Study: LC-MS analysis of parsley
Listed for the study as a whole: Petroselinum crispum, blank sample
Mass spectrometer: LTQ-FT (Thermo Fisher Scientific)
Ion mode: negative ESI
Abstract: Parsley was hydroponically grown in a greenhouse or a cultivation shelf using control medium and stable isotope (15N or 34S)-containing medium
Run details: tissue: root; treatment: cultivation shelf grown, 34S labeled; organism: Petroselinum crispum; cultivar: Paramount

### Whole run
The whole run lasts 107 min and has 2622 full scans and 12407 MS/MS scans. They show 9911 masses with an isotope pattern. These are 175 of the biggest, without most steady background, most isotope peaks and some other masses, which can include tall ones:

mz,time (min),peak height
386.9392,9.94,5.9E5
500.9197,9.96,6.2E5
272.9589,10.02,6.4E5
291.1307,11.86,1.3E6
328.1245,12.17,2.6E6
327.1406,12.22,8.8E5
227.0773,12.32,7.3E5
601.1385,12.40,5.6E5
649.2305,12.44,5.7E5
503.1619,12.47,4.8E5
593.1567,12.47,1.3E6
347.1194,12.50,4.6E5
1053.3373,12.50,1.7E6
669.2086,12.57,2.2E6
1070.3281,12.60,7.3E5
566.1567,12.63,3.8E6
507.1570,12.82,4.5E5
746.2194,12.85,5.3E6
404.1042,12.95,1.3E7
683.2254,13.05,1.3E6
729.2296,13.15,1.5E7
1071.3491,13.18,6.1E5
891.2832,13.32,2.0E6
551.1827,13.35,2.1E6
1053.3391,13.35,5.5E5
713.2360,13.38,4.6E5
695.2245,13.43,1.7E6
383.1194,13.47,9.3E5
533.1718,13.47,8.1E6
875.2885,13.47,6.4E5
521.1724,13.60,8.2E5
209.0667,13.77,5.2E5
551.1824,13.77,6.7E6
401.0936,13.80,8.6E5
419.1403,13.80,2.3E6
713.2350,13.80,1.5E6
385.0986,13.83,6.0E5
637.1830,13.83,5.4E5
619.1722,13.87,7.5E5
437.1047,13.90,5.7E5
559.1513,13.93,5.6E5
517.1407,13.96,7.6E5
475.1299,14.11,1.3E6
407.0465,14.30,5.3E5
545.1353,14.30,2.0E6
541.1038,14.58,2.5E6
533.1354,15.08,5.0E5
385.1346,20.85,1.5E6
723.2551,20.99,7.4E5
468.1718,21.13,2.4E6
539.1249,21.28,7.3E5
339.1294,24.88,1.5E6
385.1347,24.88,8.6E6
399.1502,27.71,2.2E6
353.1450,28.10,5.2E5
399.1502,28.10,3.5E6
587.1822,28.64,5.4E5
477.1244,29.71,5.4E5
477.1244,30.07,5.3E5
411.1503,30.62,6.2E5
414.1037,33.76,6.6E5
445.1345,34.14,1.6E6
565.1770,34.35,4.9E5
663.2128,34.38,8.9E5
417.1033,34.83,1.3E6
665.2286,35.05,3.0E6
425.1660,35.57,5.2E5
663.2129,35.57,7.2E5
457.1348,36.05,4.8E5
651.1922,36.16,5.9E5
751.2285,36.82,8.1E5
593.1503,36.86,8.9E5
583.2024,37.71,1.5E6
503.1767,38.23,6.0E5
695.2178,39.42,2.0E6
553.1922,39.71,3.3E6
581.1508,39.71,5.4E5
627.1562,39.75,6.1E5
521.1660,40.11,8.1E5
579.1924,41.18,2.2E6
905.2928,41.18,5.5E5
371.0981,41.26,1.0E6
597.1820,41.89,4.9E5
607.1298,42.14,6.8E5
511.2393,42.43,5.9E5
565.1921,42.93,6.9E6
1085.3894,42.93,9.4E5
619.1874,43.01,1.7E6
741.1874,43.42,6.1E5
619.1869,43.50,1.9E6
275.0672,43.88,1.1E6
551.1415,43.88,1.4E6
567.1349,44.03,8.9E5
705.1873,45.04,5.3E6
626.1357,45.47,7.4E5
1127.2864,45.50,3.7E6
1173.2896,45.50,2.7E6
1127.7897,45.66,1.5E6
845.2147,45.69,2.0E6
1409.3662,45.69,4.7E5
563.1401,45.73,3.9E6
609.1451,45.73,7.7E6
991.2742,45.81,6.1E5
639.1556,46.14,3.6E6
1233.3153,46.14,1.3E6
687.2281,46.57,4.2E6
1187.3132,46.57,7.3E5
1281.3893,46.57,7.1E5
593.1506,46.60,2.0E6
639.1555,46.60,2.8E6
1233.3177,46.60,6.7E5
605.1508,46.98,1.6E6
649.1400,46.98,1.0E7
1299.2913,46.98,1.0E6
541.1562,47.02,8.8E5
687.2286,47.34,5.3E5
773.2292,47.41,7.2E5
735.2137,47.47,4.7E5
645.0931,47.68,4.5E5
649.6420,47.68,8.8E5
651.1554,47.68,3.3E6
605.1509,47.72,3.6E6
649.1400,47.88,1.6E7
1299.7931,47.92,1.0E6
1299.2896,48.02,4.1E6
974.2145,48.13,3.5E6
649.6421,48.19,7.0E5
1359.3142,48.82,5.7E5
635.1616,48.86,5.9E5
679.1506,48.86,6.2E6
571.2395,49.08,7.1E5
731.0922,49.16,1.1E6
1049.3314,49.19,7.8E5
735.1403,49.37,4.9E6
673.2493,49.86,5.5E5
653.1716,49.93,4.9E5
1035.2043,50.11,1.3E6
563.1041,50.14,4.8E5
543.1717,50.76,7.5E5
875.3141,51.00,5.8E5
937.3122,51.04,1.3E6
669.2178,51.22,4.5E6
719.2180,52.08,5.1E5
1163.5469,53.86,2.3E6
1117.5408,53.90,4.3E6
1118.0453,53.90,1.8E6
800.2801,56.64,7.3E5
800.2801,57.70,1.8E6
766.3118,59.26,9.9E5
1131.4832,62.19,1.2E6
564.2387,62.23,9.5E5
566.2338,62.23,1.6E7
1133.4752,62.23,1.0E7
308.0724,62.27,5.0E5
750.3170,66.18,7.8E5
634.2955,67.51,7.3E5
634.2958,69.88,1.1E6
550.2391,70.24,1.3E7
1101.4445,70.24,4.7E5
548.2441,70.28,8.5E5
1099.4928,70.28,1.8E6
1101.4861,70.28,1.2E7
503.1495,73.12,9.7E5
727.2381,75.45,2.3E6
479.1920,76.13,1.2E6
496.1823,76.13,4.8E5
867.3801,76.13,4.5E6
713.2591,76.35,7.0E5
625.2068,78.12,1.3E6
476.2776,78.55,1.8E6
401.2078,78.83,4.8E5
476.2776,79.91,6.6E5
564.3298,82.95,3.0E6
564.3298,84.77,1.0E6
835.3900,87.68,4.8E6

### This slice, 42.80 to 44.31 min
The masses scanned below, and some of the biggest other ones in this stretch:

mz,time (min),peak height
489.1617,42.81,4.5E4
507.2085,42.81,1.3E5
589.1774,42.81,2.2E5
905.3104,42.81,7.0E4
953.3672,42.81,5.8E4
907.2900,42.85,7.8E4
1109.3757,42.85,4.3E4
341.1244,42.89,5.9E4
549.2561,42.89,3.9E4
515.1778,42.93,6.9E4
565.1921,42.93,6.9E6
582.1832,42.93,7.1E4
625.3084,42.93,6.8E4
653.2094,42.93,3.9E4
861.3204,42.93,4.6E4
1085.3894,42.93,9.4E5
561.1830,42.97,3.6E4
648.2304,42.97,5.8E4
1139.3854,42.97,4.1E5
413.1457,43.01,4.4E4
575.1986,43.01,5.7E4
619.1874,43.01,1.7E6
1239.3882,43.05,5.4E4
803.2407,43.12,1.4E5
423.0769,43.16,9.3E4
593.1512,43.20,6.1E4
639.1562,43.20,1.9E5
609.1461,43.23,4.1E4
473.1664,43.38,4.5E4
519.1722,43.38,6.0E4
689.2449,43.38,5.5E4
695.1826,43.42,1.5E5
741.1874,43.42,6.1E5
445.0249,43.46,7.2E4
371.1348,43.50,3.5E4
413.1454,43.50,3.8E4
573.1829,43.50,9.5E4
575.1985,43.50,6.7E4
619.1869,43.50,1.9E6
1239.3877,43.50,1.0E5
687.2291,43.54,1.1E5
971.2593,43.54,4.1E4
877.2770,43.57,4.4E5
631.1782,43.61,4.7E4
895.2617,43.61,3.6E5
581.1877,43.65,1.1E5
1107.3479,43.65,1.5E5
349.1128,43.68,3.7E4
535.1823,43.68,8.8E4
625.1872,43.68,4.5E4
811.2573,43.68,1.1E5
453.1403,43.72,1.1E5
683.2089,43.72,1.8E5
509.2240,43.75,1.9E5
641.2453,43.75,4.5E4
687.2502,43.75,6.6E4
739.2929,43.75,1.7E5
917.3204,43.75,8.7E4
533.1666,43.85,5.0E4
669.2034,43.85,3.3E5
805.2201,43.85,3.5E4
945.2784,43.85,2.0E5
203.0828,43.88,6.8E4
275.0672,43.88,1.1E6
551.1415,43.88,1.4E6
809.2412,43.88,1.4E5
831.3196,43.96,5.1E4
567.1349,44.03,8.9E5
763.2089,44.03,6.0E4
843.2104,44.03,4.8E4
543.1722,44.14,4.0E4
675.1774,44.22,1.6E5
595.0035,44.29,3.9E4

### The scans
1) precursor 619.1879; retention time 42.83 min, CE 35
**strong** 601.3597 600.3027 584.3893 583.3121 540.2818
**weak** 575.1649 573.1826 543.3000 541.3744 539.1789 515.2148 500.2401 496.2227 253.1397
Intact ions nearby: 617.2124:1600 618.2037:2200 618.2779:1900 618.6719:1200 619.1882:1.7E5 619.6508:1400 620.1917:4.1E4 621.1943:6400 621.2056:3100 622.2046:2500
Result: Best ion formula, uncertain: C26H35O17-. Much of the strong signal is not assigned to this ion.

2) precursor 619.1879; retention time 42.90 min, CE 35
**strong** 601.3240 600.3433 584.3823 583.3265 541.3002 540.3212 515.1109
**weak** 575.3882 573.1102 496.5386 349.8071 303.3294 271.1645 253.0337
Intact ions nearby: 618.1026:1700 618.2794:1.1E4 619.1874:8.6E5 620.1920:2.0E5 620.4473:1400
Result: Best ion formula, uncertain: C26H35O17-. Much of the strong signal is not assigned to this ion.

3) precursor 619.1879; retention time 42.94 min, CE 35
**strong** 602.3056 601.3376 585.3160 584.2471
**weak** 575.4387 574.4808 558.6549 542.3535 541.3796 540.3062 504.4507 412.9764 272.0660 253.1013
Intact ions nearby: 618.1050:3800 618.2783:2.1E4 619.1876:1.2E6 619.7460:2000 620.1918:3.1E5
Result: Best ion formula, uncertain: C26H35O17-. This scan alone may not settle the call. Much of the strong signal is not assigned to this ion.

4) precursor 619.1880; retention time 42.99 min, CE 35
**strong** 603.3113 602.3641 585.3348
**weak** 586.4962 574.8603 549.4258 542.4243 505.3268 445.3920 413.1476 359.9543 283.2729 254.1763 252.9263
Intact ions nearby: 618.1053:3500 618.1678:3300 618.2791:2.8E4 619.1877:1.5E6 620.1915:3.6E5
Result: Best ion formula, uncertain: C26H35O17-. This scan alone may not settle the call. Much of the strong signal is not assigned to this ion.

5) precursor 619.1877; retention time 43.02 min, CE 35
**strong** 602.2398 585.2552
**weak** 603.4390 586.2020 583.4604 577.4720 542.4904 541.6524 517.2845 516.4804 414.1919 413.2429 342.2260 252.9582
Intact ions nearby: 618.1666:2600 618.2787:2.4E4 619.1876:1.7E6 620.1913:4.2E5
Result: Best ion formula, uncertain: C26H35O17-. Much of the strong signal is not assigned to this ion.

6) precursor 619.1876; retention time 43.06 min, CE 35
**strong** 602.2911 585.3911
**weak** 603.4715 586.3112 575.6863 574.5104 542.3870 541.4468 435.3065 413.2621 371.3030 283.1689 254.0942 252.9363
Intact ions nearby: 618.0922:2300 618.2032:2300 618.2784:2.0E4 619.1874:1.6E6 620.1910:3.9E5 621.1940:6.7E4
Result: Best ion formula, uncertain: C26H35O17-. Much of the strong signal is not assigned to this ion.

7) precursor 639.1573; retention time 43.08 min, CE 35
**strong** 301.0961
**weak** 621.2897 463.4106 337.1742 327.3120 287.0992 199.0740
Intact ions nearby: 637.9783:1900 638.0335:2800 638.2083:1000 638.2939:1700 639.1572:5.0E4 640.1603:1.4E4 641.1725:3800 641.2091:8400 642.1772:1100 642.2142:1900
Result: Best ion formula, uncertain: C28H31O17-. This scan alone may not settle the call. Much of the strong signal is not assigned to this ion.

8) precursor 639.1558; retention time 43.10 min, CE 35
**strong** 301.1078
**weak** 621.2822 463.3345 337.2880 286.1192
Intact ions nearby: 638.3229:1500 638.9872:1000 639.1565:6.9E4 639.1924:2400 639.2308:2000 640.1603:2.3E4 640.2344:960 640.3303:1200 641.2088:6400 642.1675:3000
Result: Ion formula C28H31O17-; adduct and structure open. Estimated probability 0.91.
Peaks:
- 301.1078 = C17H17O5-

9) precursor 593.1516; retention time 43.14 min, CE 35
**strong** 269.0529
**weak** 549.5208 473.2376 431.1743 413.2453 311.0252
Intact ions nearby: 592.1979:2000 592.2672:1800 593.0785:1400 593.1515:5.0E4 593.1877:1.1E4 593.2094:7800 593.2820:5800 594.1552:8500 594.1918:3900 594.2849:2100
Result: Best ion formula, uncertain: C27H29O15-. This ion alone may not settle the call.

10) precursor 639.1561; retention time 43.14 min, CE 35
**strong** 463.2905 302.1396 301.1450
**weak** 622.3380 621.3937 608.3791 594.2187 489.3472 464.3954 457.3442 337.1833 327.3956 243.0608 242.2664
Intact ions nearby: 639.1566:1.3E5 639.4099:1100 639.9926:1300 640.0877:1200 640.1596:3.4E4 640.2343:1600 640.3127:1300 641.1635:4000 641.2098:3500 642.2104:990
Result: Best ion formula, uncertain: C28H31O17-. This scan alone may not settle the call.

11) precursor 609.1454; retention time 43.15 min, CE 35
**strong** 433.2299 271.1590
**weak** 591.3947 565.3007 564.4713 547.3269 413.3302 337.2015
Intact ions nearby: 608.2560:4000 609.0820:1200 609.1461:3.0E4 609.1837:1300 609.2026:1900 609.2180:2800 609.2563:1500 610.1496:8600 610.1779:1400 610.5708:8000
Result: Ion formula C27H29O16-; adduct and structure open. This scan alone may not settle the call. Much of the strong signal is not assigned to this ion.

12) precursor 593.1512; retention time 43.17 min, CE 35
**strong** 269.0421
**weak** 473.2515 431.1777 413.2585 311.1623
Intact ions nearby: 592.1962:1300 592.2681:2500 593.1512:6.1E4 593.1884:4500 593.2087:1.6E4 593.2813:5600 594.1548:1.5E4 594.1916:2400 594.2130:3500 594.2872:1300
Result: Best ion formula, uncertain: C27H29O15-. This ion alone may not settle the call.

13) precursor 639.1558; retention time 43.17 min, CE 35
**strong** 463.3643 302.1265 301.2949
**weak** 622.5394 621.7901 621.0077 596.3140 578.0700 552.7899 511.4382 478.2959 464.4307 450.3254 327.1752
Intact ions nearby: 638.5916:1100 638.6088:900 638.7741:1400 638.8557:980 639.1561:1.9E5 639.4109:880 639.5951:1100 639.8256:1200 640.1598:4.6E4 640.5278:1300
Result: Best ion formula, uncertain: C28H31O17-. Much of the strong signal is not assigned to this ion.

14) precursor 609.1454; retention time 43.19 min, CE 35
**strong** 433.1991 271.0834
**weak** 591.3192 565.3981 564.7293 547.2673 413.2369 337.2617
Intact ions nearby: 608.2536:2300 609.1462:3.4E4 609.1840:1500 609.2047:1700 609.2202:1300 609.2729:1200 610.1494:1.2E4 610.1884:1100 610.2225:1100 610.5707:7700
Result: Ion formula C27H29O16-; adduct and structure open. Estimated probability 0.95.
Peaks:
- 271.0834 = C12H15O7-

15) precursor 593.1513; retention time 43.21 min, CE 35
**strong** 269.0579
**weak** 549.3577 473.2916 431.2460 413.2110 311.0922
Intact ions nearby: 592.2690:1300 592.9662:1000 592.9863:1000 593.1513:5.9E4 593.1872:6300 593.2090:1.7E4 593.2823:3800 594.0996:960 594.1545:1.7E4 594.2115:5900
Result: Best ion formula, uncertain: C27H29O15-. This ion alone may not settle the call. Much of the strong signal is not assigned to this ion.

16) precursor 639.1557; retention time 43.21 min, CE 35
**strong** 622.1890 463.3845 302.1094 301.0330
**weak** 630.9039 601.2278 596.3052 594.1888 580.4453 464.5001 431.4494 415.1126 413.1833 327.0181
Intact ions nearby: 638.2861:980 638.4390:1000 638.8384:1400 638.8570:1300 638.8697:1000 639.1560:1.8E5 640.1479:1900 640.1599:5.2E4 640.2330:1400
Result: Ion formula C28H31O17-; adduct and structure open.

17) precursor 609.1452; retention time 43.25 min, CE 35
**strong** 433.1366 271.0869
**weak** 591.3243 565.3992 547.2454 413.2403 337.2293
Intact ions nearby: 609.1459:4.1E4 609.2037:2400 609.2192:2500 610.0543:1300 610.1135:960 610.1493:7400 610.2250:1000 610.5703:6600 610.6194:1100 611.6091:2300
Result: Best ion formula, uncertain: C27H29O16-. Much of the strong signal is not assigned to this ion.

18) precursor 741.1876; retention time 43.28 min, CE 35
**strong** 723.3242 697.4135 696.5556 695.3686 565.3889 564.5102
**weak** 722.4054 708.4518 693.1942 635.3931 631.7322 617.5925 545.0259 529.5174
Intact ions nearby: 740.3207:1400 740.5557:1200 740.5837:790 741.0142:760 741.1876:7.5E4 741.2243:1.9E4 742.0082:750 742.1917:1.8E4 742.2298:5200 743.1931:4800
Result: Best ion formula, uncertain: C32H37O20-. Much of the strong signal is not assigned to this ion.

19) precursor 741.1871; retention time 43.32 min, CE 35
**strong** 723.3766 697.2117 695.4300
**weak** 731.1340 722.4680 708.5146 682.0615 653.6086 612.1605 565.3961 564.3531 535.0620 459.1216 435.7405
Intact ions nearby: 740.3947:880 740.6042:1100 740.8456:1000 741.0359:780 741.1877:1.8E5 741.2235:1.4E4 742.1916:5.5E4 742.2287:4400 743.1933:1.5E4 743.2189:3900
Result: Best ion formula, uncertain: C32H37O20-. This scan alone may not settle the call. Much of the strong signal is not assigned to this ion.

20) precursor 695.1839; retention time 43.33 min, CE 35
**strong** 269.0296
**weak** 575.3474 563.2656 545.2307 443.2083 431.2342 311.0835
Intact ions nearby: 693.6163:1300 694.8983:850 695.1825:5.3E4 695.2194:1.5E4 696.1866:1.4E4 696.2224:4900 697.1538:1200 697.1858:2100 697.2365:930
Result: Best ion formula, uncertain: C31H35O18-. This ion alone may not settle the call. Estimated probability 0.77.
Peaks:
- 443.2083 = C25H31O7-
- 269.0296 = C11H9O8-

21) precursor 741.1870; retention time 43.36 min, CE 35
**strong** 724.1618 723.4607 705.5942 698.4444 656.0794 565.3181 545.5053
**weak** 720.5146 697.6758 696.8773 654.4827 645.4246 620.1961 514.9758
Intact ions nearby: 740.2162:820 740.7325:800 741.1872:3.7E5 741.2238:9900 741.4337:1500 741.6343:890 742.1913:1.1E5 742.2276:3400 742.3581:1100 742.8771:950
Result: Best ion formula, uncertain: C32H37O20-. This scan alone may not settle the call. Much of the strong signal is not assigned to this ion.

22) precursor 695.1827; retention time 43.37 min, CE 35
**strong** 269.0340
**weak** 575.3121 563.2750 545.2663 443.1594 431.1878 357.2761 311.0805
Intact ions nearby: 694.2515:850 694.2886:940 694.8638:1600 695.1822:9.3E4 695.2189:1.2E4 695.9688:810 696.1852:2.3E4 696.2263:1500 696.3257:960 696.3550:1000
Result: Best ion formula, uncertain: C31H35O18-. This ion alone may not settle the call. Much of the strong signal is not assigned to this ion.

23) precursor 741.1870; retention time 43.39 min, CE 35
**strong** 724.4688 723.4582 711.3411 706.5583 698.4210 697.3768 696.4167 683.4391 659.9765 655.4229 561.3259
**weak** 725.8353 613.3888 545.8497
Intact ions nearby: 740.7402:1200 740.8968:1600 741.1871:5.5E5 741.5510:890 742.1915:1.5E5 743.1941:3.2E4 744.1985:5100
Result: Best ion formula, uncertain: C32H37O20-. Much of the strong signal is not assigned to this ion.

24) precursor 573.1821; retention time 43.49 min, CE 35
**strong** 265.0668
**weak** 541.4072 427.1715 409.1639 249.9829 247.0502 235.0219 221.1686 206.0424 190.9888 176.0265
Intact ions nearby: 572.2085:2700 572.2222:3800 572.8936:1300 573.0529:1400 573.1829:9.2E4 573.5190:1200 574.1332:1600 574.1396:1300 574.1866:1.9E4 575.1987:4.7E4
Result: Formula: undetermined. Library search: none.

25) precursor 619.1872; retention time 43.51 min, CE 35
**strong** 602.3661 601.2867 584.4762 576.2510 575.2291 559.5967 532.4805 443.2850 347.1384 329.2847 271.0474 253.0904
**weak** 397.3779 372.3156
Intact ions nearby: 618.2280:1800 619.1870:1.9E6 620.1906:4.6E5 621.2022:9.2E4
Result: Best ion formula, uncertain: C26H35O17-. Much of the strong signal is not assigned to this ion.

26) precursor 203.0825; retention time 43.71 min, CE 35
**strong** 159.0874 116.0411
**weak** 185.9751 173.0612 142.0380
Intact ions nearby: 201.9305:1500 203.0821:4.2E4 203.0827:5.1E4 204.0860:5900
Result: Best ion formula, uncertain: C11H11N2O2-. Much of the strong signal is not assigned to this ion.

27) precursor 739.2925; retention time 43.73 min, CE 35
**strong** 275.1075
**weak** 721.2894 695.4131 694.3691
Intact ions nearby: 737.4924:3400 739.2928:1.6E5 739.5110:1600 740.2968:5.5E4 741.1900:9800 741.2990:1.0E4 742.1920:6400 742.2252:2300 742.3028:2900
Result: Tentative formulas, best first: C34H47N2O16-, score 0.43. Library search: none.

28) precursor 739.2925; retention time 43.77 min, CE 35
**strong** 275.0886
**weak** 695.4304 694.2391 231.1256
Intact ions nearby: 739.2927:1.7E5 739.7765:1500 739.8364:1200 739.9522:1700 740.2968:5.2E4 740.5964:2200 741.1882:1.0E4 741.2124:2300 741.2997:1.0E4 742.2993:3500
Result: Tentative formulas, best first: C34H47N2O16-, score 0.15. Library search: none.

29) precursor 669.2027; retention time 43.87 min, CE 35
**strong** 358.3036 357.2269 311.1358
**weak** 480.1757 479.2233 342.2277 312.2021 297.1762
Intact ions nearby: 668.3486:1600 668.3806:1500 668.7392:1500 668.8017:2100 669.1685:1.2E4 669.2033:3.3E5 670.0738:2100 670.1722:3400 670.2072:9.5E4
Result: Ion formula C30H37O17-; adduct and structure open. This scan alone may not settle the call.

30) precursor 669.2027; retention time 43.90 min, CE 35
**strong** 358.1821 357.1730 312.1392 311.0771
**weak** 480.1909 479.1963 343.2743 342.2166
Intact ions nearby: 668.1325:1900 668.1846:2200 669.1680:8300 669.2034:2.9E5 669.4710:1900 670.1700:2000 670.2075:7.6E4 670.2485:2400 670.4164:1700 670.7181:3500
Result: Ion formula C30H37O17-; adduct and structure open. This scan alone may not settle the call.

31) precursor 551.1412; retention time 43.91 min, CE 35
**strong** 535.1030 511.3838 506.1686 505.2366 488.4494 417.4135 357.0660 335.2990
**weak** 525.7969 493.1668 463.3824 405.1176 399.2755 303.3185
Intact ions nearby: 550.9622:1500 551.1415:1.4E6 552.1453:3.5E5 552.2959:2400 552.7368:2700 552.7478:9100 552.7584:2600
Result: Best ion formula, uncertain: C25H27O14-. Much of the strong signal is not assigned to this ion.

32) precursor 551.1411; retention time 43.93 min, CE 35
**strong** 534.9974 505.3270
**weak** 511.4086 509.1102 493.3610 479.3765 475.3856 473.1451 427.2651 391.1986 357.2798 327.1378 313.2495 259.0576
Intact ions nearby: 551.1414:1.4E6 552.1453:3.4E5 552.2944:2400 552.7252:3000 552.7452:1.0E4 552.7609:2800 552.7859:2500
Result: Best ion formula, uncertain: C25H27O14-. This scan alone may not settle the call. Much of the strong signal is not assigned to this ion.

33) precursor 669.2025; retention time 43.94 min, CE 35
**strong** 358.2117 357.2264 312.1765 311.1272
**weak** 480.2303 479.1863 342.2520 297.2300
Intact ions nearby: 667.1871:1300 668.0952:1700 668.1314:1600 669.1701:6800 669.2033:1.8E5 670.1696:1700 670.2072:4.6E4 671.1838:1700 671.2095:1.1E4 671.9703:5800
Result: Ion formula C30H37O17-; adduct and structure open. This scan alone may not settle the call.

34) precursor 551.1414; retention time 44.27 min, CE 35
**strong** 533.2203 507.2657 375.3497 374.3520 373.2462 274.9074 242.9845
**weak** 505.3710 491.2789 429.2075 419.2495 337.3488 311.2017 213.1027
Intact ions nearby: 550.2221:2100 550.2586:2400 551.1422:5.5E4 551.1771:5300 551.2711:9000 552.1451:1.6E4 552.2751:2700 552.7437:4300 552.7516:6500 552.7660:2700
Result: Best ion formula, uncertain: C25H27O14-. This scan alone may not settle the call. Much of the strong signal is not assigned to this ion.

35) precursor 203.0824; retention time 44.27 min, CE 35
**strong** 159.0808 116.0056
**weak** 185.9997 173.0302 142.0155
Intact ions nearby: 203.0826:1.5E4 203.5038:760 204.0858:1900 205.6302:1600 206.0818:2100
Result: Ion formula C11H11N2O2-; adduct and structure open. This scan alone may not settle the call.

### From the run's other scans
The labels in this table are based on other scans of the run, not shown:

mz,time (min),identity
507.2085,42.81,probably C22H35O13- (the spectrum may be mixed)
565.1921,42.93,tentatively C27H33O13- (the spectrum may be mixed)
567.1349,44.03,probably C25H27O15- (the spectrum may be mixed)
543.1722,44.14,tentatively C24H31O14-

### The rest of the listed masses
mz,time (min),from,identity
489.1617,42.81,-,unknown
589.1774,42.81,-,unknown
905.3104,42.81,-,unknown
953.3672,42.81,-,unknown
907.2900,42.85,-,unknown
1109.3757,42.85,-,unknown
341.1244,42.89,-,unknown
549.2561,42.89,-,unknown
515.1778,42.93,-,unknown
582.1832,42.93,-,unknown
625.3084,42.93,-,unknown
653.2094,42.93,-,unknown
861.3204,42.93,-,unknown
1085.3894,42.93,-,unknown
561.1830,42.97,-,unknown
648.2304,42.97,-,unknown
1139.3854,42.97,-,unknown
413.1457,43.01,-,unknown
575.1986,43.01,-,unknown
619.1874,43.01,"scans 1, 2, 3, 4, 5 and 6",tentatively C26H35O17- (the spectrum may be mixed)
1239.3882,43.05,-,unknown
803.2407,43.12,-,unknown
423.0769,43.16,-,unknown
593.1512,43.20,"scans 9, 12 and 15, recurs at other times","tentatively C27H29O15- (perhaps background, or a peak's tail)"
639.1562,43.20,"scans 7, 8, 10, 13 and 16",tentatively C28H31O17- (the spectrum may be mixed)
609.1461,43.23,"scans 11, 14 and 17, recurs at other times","probably C27H29O16- (the spectrum may be mixed) (perhaps background, or a peak's tail)"
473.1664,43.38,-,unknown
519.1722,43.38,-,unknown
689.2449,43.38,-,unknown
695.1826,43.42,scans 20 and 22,tentatively C31H35O18-
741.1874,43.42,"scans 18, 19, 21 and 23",tentatively C32H37O20- (the spectrum may be mixed)
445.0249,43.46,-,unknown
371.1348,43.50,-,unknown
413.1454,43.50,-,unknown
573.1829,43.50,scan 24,unknown
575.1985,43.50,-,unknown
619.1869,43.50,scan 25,tentatively C26H35O17- (the spectrum may be mixed)
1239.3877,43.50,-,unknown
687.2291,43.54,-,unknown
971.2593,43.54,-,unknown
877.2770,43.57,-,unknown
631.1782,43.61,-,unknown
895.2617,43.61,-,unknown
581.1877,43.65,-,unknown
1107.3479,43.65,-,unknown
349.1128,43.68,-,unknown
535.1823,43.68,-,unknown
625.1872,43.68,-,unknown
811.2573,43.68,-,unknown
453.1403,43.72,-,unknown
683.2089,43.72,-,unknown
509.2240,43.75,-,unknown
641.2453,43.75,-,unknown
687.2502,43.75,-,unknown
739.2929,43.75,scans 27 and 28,unknown
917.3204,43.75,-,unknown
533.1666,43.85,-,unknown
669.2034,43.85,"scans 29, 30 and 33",probably C30H37O17-
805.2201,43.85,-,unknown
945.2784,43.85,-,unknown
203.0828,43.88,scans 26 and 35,tentatively C11H11N2O2- (the spectrum may be mixed)
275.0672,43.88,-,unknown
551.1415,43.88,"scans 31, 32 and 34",tentatively C25H27O14- (the spectrum may be mixed)
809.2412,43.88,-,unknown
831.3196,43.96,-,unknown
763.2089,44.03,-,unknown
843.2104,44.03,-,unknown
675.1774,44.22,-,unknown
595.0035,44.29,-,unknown